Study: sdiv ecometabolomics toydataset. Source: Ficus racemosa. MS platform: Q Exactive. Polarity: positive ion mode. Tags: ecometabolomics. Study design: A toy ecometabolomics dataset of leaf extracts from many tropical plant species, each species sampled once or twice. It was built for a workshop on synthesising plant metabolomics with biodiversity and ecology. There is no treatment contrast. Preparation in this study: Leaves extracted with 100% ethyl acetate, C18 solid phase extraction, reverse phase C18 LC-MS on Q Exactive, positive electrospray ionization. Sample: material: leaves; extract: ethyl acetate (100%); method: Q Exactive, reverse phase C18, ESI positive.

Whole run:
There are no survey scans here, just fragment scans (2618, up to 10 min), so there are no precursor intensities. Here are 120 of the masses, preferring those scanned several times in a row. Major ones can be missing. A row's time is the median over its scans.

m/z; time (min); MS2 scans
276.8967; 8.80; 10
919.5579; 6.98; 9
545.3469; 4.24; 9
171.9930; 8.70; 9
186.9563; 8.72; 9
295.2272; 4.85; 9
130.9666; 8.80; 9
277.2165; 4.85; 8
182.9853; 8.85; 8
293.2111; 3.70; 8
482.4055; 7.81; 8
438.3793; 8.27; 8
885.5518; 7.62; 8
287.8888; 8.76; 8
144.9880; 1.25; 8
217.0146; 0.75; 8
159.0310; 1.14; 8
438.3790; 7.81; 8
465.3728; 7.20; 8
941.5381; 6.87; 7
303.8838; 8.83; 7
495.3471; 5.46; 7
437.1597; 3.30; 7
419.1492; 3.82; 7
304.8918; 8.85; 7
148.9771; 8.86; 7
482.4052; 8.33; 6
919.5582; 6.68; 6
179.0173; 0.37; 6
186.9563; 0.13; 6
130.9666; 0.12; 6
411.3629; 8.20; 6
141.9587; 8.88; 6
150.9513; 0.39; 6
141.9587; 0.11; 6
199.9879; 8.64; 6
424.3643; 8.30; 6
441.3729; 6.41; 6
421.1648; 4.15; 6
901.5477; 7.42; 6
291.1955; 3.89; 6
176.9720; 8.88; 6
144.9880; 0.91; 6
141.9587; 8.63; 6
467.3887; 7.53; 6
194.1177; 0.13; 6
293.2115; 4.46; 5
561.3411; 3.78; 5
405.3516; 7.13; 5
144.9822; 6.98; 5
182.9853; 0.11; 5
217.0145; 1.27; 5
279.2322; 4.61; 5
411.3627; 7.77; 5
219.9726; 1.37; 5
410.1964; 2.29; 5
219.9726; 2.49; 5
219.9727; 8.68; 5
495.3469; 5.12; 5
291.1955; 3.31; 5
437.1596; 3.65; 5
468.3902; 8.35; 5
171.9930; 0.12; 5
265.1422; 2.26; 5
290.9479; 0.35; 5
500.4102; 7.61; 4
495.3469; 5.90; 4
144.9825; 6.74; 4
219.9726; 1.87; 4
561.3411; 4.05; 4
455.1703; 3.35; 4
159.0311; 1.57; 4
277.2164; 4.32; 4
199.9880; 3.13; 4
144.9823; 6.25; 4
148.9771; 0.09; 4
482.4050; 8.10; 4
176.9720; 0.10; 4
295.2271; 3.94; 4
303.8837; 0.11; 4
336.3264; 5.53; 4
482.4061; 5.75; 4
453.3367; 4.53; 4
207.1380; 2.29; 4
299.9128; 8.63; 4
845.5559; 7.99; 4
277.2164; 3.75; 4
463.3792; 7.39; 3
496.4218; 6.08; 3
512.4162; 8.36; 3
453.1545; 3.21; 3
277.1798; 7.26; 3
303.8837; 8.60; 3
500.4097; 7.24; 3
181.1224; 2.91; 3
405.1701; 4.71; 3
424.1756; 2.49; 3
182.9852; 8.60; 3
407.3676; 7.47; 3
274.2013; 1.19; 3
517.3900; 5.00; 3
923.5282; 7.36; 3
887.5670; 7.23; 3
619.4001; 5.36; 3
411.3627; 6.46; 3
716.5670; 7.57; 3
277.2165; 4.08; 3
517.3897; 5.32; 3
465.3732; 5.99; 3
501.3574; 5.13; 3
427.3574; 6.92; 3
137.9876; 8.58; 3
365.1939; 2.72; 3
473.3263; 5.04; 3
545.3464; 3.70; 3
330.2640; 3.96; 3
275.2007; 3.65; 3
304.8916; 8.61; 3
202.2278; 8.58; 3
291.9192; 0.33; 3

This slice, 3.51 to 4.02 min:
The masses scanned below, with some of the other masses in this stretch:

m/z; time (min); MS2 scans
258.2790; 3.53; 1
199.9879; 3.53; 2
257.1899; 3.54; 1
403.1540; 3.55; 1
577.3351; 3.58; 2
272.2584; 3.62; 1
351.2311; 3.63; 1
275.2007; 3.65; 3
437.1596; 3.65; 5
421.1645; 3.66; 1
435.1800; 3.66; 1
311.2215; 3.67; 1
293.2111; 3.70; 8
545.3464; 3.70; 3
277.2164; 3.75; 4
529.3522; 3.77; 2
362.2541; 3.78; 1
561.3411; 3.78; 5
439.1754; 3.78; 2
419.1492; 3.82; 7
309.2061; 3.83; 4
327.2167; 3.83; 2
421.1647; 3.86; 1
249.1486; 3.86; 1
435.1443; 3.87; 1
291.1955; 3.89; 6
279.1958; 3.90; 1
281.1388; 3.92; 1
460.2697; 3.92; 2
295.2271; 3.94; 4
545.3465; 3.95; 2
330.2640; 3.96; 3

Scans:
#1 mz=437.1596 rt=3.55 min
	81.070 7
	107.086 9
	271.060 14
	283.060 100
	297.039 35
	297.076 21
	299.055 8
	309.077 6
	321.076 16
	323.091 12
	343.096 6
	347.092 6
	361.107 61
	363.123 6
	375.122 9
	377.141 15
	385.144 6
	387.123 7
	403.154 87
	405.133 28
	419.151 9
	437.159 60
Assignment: The ion is C25H25O7+.

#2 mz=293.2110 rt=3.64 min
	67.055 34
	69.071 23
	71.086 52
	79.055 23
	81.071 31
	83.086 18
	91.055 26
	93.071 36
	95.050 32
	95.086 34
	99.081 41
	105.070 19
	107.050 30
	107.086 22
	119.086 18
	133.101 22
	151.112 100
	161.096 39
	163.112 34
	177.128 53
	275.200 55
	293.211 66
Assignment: The ion is C18H29O3+. Estimated probability 1.00.
Peak assignments: m/z 67.055 C5H7+ | m/z 69.071 C5H9+ | m/z 71.086 C5H11+ | m/z 79.055 C6H7+ | m/z 81.071 C6H9+ | m/z 83.086 C6H11+ | m/z 91.055 C7H7+ | m/z 93.071 C7H9+ | m/z 95.050 C6H7O+ | m/z 95.086 C7H11+ | m/z 99.081 C6H11O+ | m/z 105.070 C8H9+ | m/z 107.050 C7H7O+ | m/z 107.086 C8H11+ | m/z 119.086 C9H11+ | m/z 151.112 C10H15O+ | m/z 161.096 C11H13O+ | m/z 163.112 C11H15O+ | m/z 177.128 C12H17O+ | m/z 293.211 C18H29O3+ precursor

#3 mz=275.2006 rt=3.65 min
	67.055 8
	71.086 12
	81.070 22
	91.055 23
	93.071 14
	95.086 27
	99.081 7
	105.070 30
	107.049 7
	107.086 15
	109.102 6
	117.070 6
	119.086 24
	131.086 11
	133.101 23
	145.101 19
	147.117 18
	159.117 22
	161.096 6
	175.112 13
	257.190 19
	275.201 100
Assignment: The ion is C18H27O2+. Estimated probability 1.00. Class: Fatty Acyls.
Peak assignments: m/z 67.055 C5H7+ | m/z 71.086 C5H11+ | m/z 81.070 C6H9+ | m/z 91.055 C7H7+ | m/z 93.071 C7H9+ | m/z 95.086 C7H11+ | m/z 99.081 C6H11O+ | m/z 105.070 C8H9+ | m/z 107.049 C7H7O+ | m/z 107.086 C8H11+ | m/z 109.102 C8H13+ | m/z 117.070 C9H9+ | m/z 119.086 C9H11+ | m/z 131.086 C10H11+ | m/z 145.101 C11H13+ | m/z 147.117 C11H15+ | m/z 159.117 C12H15+ | m/z 161.096 C11H13O+ | m/z 175.112 C12H15O+ | m/z 275.201 C18H27O2+ precursor

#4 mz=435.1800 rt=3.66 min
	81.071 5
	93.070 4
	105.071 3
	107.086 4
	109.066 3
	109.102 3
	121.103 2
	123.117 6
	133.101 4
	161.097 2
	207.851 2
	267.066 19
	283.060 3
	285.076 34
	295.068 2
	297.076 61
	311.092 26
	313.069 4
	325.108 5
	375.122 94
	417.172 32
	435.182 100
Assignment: Mass differences fit H2O to 417.172. Candidate ion formulas, none certain: C21H28ClN4O4+, score 0.23.

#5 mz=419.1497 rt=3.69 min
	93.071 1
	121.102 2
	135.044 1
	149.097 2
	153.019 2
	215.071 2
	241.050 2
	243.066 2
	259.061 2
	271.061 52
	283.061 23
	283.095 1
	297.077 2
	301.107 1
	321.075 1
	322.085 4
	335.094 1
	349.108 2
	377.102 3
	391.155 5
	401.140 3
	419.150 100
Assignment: The ion is C25H23O6+. Estimated probability 0.97.
Peak assignments: m/z 149.097 C10H13O+ | m/z 215.071 C13H11O3+ | m/z 271.061 C15H11O5+ | m/z 283.061 C16H11O5+ | m/z 391.155 C24H23O5+ loss of CO | m/z 401.140 C25H21O5+ loss of H2O | m/z 419.150 C25H23O6+ precursor

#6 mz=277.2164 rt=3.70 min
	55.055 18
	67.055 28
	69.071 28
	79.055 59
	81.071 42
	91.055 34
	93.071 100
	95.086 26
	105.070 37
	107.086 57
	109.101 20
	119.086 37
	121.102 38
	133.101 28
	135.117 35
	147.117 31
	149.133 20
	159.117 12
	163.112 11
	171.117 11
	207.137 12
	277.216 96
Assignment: The ion is C18H29O2+. Estimated probability 1.00.
Peak assignments: m/z 55.055 C4H7+ | m/z 67.055 C5H7+ | m/z 69.071 C5H9+ | m/z 79.055 C6H7+ | m/z 81.071 C6H9+ | m/z 91.055 C7H7+ | m/z 93.071 C7H9+ | m/z 95.086 C7H11+ | m/z 105.070 C8H9+ | m/z 107.086 C8H11+ | m/z 109.101 C8H13+ | m/z 119.086 C9H11+ | m/z 135.117 C10H15+ | m/z 147.117 C11H15+ | m/z 149.133 C11H17+ | m/z 159.117 C12H15+ | m/z 163.112 C11H15O+ | m/z 277.216 C18H29O2+ precursor

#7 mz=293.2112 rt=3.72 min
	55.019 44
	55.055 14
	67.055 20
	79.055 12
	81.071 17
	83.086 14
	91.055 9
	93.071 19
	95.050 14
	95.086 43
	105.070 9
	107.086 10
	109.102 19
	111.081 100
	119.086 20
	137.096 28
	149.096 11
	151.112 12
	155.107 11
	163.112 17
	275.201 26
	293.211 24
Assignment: The ion is C18H29O3+. Estimated probability 1.00.
Peak assignments: m/z 55.019 C3H3O+ | m/z 55.055 C4H7+ | m/z 67.055 C5H7+ | m/z 79.055 C6H7+ | m/z 81.071 C6H9+ | m/z 83.086 C6H11+ | m/z 91.055 C7H7+ | m/z 93.071 C7H9+ | m/z 95.050 C6H7O+ | m/z 95.086 C7H11+ | m/z 105.070 C8H9+ | m/z 107.086 C8H11+ | m/z 109.102 C8H13+ | m/z 111.081 C7H11O+ | m/z 119.086 C9H11+ | m/z 137.096 C9H13O+ | m/z 149.096 C10H13O+ | m/z 151.112 C10H15O+ | m/z 155.107 C9H15O2+ | m/z 163.112 C11H15O+ | m/z 293.211 C18H29O3+ precursor

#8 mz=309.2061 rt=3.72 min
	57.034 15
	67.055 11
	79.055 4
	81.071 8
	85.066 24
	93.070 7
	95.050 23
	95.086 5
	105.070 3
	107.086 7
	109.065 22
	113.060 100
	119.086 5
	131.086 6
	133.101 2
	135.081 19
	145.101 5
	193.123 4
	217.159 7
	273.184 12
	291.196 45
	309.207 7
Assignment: The ion is C18H29O4+. Estimated probability 0.97.
Peak assignments: m/z 57.034 C3H5O+ | m/z 67.055 C5H7+ | m/z 79.055 C6H7+ | m/z 81.071 C6H9+ | m/z 85.066 C5H9O+ | m/z 93.070 C7H9+ | m/z 95.050 C6H7O+ | m/z 95.086 C7H11+ | m/z 107.086 C8H11+ | m/z 109.065 C7H9O+ | m/z 113.060 C6H9O2+ | m/z 119.086 C9H11+ | m/z 131.086 C10H11+ | m/z 135.081 C9H11O+ | m/z 145.101 C11H13+ | m/z 193.123 C12H17O2+ | m/z 217.159 C15H21O+ loss of C3H8O3 | m/z 309.207 C18H29O4+ precursor
Chance of each structure for C18H28O4 [M+H]+: 9-L1-PhytoP (LMFA02030005), CCC1=C(C=CC(O)CCCCCCCC(=O)O)CCC1=O: 0.11 | other: 0.89

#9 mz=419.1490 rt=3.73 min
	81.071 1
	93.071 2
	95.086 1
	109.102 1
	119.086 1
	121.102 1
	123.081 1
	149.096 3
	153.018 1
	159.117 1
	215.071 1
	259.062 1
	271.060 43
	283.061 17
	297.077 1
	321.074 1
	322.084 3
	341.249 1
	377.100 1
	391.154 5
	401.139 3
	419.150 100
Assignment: The ion is C25H23O6+. Estimated probability 0.97.
Peak assignments: m/z 149.096 C10H13O+ | m/z 271.060 C15H11O5+ | m/z 283.061 C16H11O5+ | m/z 401.139 C25H21O5+ loss of H2O | m/z 419.150 C25H23O6+ precursor

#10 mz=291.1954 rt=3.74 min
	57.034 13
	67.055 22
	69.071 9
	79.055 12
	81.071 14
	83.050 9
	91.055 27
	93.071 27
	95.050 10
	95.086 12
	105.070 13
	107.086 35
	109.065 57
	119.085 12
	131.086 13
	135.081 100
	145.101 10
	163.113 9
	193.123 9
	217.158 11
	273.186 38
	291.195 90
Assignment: The ion is C18H27O3+. Estimated probability 1.00.
Peak assignments: m/z 57.034 C3H5O+ | m/z 67.055 C5H7+ | m/z 69.071 C5H9+ | m/z 79.055 C6H7+ | m/z 81.071 C6H9+ | m/z 83.050 C5H7O+ | m/z 91.055 C7H7+ | m/z 93.071 C7H9+ | m/z 95.050 C6H7O+ | m/z 95.086 C7H11+ | m/z 105.070 C8H9+ | m/z 107.086 C8H11+ | m/z 109.065 C7H9O+ | m/z 119.085 C9H11+ | m/z 131.086 C10H11+ | m/z 135.081 C9H11O+ | m/z 145.101 C11H13+ | m/z 163.113 C11H15O+ | m/z 193.123 C12H17O2+ loss of C6H10O | m/z 273.186 C18H25O2+ loss of H2O | m/z 291.195 C18H27O3+ precursor

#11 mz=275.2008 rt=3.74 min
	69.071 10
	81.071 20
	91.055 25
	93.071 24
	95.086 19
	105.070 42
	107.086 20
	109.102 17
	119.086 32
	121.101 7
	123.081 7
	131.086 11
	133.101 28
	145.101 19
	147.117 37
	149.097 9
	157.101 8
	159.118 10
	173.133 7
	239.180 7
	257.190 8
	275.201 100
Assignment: The ion is C18H27O2+. Estimated probability 1.00.
Peak assignments: m/z 69.071 C5H9+ | m/z 81.071 C6H9+ | m/z 91.055 C7H7+ | m/z 93.071 C7H9+ | m/z 95.086 C7H11+ | m/z 105.070 C8H9+ | m/z 107.086 C8H11+ | m/z 109.102 C8H13+ | m/z 119.086 C9H11+ | m/z 123.081 C8H11O+ | m/z 131.086 C10H11+ | m/z 145.101 C11H13+ | m/z 147.117 C11H15+ | m/z 149.097 C10H13O+ | m/z 157.101 C12H13+ | m/z 159.118 C12H15+ | m/z 173.133 C13H17+ | m/z 239.180 C18H23+ loss of 2 H2O | m/z 275.201 C18H27O2+ precursor

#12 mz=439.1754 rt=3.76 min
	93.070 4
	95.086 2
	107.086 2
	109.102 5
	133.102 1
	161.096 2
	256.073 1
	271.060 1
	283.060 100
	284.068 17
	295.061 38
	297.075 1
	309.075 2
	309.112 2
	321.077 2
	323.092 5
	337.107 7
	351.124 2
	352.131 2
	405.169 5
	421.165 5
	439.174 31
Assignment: C25H27O7+; most likely C25H26O7 as [M+H]+. No structure assigned.

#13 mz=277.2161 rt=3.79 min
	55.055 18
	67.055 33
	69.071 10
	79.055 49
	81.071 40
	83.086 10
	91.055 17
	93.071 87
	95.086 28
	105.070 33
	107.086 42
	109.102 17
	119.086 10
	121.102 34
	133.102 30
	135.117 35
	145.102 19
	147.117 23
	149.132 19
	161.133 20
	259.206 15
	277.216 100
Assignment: The ion is C18H29O2+. Estimated probability 1.00.
Peak assignments: m/z 55.055 C4H7+ | m/z 67.055 C5H7+ | m/z 69.071 C5H9+ | m/z 79.055 C6H7+ | m/z 81.071 C6H9+ | m/z 83.086 C6H11+ | m/z 91.055 C7H7+ | m/z 93.071 C7H9+ | m/z 95.086 C7H11+ | m/z 105.070 C8H9+ | m/z 107.086 C8H11+ | m/z 109.102 C8H13+ | m/z 119.086 C9H11+ | m/z 135.117 C10H15+ | m/z 145.102 C11H13+ | m/z 147.117 C11H15+ | m/z 149.132 C11H17+ | m/z 161.133 C12H17+ | m/z 277.216 C18H29O2+ precursor

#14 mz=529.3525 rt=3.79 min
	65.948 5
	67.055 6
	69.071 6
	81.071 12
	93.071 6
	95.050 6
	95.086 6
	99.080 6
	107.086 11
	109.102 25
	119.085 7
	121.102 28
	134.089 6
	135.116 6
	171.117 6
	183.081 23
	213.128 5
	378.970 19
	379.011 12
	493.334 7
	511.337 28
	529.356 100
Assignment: The ion is C32H49O6+. Estimated probability 0.93.
Peak assignments: m/z 67.055 C5H7+ | m/z 69.071 C5H9+ | m/z 81.071 C6H9+ | m/z 93.071 C7H9+ | m/z 95.050 C6H7O+ | m/z 95.086 C7H11+ | m/z 99.080 C6H11O+ | m/z 107.086 C8H11+ | m/z 109.102 C8H13+ | m/z 119.085 C9H11+ | m/z 135.116 C10H15+ | m/z 183.081 C13H11O+ | m/z 213.128 C15H17O+ | m/z 493.334 C32H45O4+ loss of 2 H2O | m/z 529.356 C32H49O6+ precursor

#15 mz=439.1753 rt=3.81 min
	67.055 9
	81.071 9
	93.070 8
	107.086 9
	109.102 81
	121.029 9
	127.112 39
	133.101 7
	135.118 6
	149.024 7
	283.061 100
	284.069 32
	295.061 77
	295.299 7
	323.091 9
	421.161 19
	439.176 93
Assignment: C25H27O7+; most likely C25H26O7 as [M+H]+. No structure assigned. Estimated probability 0.72.
Peak assignments: m/z 67.055 C5H7+ | m/z 81.071 C6H9+ | m/z 93.070 C7H9+ | m/z 107.086 C8H11+ | m/z 109.102 C8H13+ | m/z 121.029 C7H5O2+ | m/z 127.112 C8H15O+ | m/z 149.024 C8H5O3+ | m/z 283.061 C16H11O5+ | m/z 284.069 C16H12O5+• | m/z 295.061 C17H11O5+ | m/z 439.176 C25H27O7+ precursor

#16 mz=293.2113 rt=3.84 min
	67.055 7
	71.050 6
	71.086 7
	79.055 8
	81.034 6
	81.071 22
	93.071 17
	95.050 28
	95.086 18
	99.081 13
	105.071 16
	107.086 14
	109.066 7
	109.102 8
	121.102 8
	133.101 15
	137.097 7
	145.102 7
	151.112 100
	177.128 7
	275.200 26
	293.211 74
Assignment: The ion is C18H29O3+. Estimated probability 1.00.
Peak assignments: m/z 67.055 C5H7+ | m/z 71.050 C4H7O+ | m/z 71.086 C5H11+ | m/z 79.055 C6H7+ | m/z 81.034 C5H5O+ | m/z 81.071 C6H9+ | m/z 93.071 C7H9+ | m/z 95.050 C6H7O+ | m/z 95.086 C7H11+ | m/z 99.081 C6H11O+ | m/z 105.071 C8H9+ | m/z 107.086 C8H11+ | m/z 109.066 C7H9O+ | m/z 109.102 C8H13+ | m/z 137.097 C9H13O+ | m/z 145.102 C11H13+ | m/z 151.112 C10H15O+ | m/z 177.128 C12H17O+ | m/z 293.211 C18H29O3+ precursor

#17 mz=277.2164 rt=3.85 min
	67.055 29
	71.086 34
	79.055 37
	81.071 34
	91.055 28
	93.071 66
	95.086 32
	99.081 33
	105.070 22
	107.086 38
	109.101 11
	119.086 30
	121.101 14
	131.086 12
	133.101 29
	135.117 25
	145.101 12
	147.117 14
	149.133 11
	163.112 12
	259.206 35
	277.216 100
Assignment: The ion is C18H29O2+. Estimated probability 1.00.
Peak assignments: m/z 67.055 C5H7+ | m/z 71.086 C5H11+ | m/z 79.055 C6H7+ | m/z 81.071 C6H9+ | m/z 91.055 C7H7+ | m/z 93.071 C7H9+ | m/z 95.086 C7H11+ | m/z 99.081 C6H11O+ | m/z 105.070 C8H9+ | m/z 107.086 C8H11+ | m/z 109.101 C8H13+ | m/z 119.086 C9H11+ | m/z 131.086 C10H11+ | m/z 135.117 C10H15+ | m/z 145.101 C11H13+ | m/z 147.117 C11H15+ | m/z 149.133 C11H17+ | m/z 163.112 C11H15O+ | m/z 259.206 C18H27O+ loss of H2O | m/z 277.216 C18H29O2+ precursor

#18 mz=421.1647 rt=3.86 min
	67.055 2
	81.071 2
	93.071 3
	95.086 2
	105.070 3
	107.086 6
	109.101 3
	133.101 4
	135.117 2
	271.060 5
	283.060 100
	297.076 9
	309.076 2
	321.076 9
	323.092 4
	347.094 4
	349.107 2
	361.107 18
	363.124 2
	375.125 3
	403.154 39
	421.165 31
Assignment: C25H25O6+; most likely C25H24O6 as [M+H]+. No structure assigned.

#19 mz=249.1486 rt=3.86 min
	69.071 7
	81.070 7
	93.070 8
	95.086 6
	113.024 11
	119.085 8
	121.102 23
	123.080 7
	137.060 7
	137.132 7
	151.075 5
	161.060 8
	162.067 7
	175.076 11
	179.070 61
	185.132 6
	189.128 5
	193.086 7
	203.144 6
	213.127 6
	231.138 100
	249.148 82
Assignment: C15H21O3+; most likely C15H20O3 as [M+H]+. No structure assigned. Estimated probability 0.77.
Peak assignments: m/z 69.071 C5H9+ | m/z 81.070 C6H9+ | m/z 93.070 C7H9+ | m/z 95.086 C7H11+ | m/z 113.024 C5H5O3+ | m/z 119.085 C9H11+ | m/z 123.080 C8H11O+ | m/z 137.060 C8H9O2+ | m/z 137.132 C10H17+ | m/z 151.075 C9H11O2+ loss of C6H10O | m/z 161.060 C10H9O2+ loss of C5H12O | m/z 175.076 C11H11O2+ loss of C4H10O | m/z 179.070 C10H11O3+ loss of C5H10 | m/z 185.132 C14H17+ loss of CH2O2 + H2O | m/z 189.128 C13H17O+ loss of C2H4O2 | m/z 193.086 C11H13O3+ loss of C4H8 | m/z 203.144 C14H19O+ loss of CH2O2 | m/z 231.138 C15H19O2+ loss of H2O | m/z 249.148 C15H21O3+ precursor

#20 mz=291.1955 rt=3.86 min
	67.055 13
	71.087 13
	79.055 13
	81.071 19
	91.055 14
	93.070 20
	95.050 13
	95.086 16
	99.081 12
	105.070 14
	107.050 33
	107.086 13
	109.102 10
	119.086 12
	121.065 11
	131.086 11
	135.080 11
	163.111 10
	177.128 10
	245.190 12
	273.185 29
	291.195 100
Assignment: The ion is C18H27O3+. Estimated probability 1.00.
Peak assignments: m/z 67.055 C5H7+ | m/z 71.087 C5H11+ | m/z 79.055 C6H7+ | m/z 81.071 C6H9+ | m/z 91.055 C7H7+ | m/z 93.070 C7H9+ | m/z 95.050 C6H7O+ | m/z 95.086 C7H11+ | m/z 99.081 C6H11O+ | m/z 105.070 C8H9+ | m/z 107.050 C7H7O+ | m/z 107.086 C8H11+ | m/z 109.102 C8H13+ | m/z 119.086 C9H11+ | m/z 121.065 C8H9O+ | m/z 131.086 C10H11+ | m/z 135.080 C9H11O+ | m/z 163.111 C11H15O+ | m/z 177.128 C12H17O+ | m/z 291.195 C18H27O3+ precursor

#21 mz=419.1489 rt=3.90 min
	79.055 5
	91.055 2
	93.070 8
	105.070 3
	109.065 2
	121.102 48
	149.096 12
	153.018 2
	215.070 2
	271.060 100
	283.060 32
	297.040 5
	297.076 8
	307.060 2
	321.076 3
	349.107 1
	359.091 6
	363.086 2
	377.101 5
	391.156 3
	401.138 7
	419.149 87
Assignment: The ion is C25H23O6+.

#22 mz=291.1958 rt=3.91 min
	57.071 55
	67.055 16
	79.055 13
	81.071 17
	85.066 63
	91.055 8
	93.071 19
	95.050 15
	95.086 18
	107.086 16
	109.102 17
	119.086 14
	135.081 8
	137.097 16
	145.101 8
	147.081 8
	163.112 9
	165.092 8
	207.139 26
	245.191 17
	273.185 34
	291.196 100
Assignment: The ion is C18H27O3+. Estimated probability 0.99.
Peak assignments: m/z 57.071 C4H9+ | m/z 67.055 C5H7+ | m/z 79.055 C6H7+ | m/z 81.071 C6H9+ | m/z 85.066 C5H9O+ | m/z 91.055 C7H7+ | m/z 93.071 C7H9+ | m/z 95.050 C6H7O+ | m/z 95.086 C7H11+ | m/z 107.086 C8H11+ | m/z 109.102 C8H13+ | m/z 119.086 C9H11+ | m/z 135.081 C9H11O+ | m/z 137.097 C9H13O+ | m/z 145.101 C11H13+ | m/z 147.081 C10H11O+ | m/z 163.112 C11H15O+ | m/z 165.092 C10H13O2+ | m/z 207.139 C13H19O2+ loss of C5H8O | m/z 245.191 C17H25O+ loss of CH2O2 | m/z 291.196 C18H27O3+ precursor

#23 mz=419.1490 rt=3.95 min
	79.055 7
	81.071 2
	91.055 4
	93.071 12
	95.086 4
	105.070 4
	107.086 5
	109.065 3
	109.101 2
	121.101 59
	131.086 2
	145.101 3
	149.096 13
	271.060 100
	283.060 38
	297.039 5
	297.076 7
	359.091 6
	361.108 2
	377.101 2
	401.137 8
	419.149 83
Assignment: The ion is C25H23O6+.

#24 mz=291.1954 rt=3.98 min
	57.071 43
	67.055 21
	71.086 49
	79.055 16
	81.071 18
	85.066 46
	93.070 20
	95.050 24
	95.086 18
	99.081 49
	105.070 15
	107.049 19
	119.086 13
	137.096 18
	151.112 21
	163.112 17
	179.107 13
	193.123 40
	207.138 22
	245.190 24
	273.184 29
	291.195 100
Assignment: A weak lead: FA 18:4;O2, C18H28O4, [M+H-H2O]+. Estimated probability 0.51.
Peak assignments: m/z 57.071 C4H9+ | m/z 67.055 C5H7+ | m/z 71.086 C5H11+ | m/z 79.055 C6H7+ | m/z 81.071 C6H9+ | m/z 85.066 C5H9O+ | m/z 93.070 C7H9+ | m/z 95.050 C6H7O+ | m/z 95.086 C7H11+ | m/z 99.081 C6H11O+ | m/z 105.070 C8H9+ | m/z 107.049 C7H7O+ | m/z 119.086 C9H11+ | m/z 137.096 C9H13O+ | m/z 151.112 C10H15O+ | m/z 163.112 C11H15O+ | m/z 179.107 C11H15O2+ | m/z 193.123 C12H17O2+ loss of C6H10O | m/z 207.138 C13H19O2+ loss of C5H8O | m/z 245.190 C17H25O+ loss of CH2O2 | m/z 291.195 C18H27O3+ precursor

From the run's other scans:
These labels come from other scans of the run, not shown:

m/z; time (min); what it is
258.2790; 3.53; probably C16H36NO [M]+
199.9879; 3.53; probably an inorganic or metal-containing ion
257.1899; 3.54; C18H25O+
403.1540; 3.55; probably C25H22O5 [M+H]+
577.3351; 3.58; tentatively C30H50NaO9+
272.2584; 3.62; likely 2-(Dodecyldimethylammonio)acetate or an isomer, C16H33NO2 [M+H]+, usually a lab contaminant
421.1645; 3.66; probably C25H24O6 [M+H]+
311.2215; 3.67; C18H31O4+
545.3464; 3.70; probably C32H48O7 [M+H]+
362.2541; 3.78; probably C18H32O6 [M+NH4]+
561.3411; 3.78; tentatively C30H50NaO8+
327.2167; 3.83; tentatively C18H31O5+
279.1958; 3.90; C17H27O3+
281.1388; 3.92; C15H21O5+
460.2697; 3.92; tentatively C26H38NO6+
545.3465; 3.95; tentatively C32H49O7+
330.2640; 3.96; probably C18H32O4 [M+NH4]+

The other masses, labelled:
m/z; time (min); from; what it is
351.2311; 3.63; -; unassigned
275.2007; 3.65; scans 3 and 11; C18H27O2+
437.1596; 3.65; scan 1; probably C25H25O7+
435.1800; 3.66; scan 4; unassigned
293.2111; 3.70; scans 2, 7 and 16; C18H29O3+
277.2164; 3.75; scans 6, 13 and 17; C18H29O2+
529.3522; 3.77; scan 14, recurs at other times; C32H49O6+ (perhaps background, or a peak's tail)
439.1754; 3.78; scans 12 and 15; probably C25H26O7 [M+H]+
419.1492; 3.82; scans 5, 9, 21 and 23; C25H23O6+
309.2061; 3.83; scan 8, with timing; probably [M+H]+ of the molecule that gives 291.1955 (tentatively FA 18:4;O2)
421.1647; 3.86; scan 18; probably C25H24O6 [M+H]+
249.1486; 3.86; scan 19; probably C15H20O3 [M+H]+
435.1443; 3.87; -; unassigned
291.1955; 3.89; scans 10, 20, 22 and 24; tentatively FA 18:4;O2, C18H28O4 [M+H-H2O]+
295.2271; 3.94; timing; probably [M+H-H2O]+ of the molecule that gives 330.2640 (C18H32O4)

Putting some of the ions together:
- At 3.89 min, 2 masses probably come from one molecule, tentatively FA 18:4;O2 (C18H28O4): 291.1955 [M+H-H2O]+ and 309.2061 [M+H]+.
- At 3.96 min, 2 masses probably come from one molecule, C18H32O4: 330.2640 [M+NH4]+ and 295.2271 [M+H-H2O]+.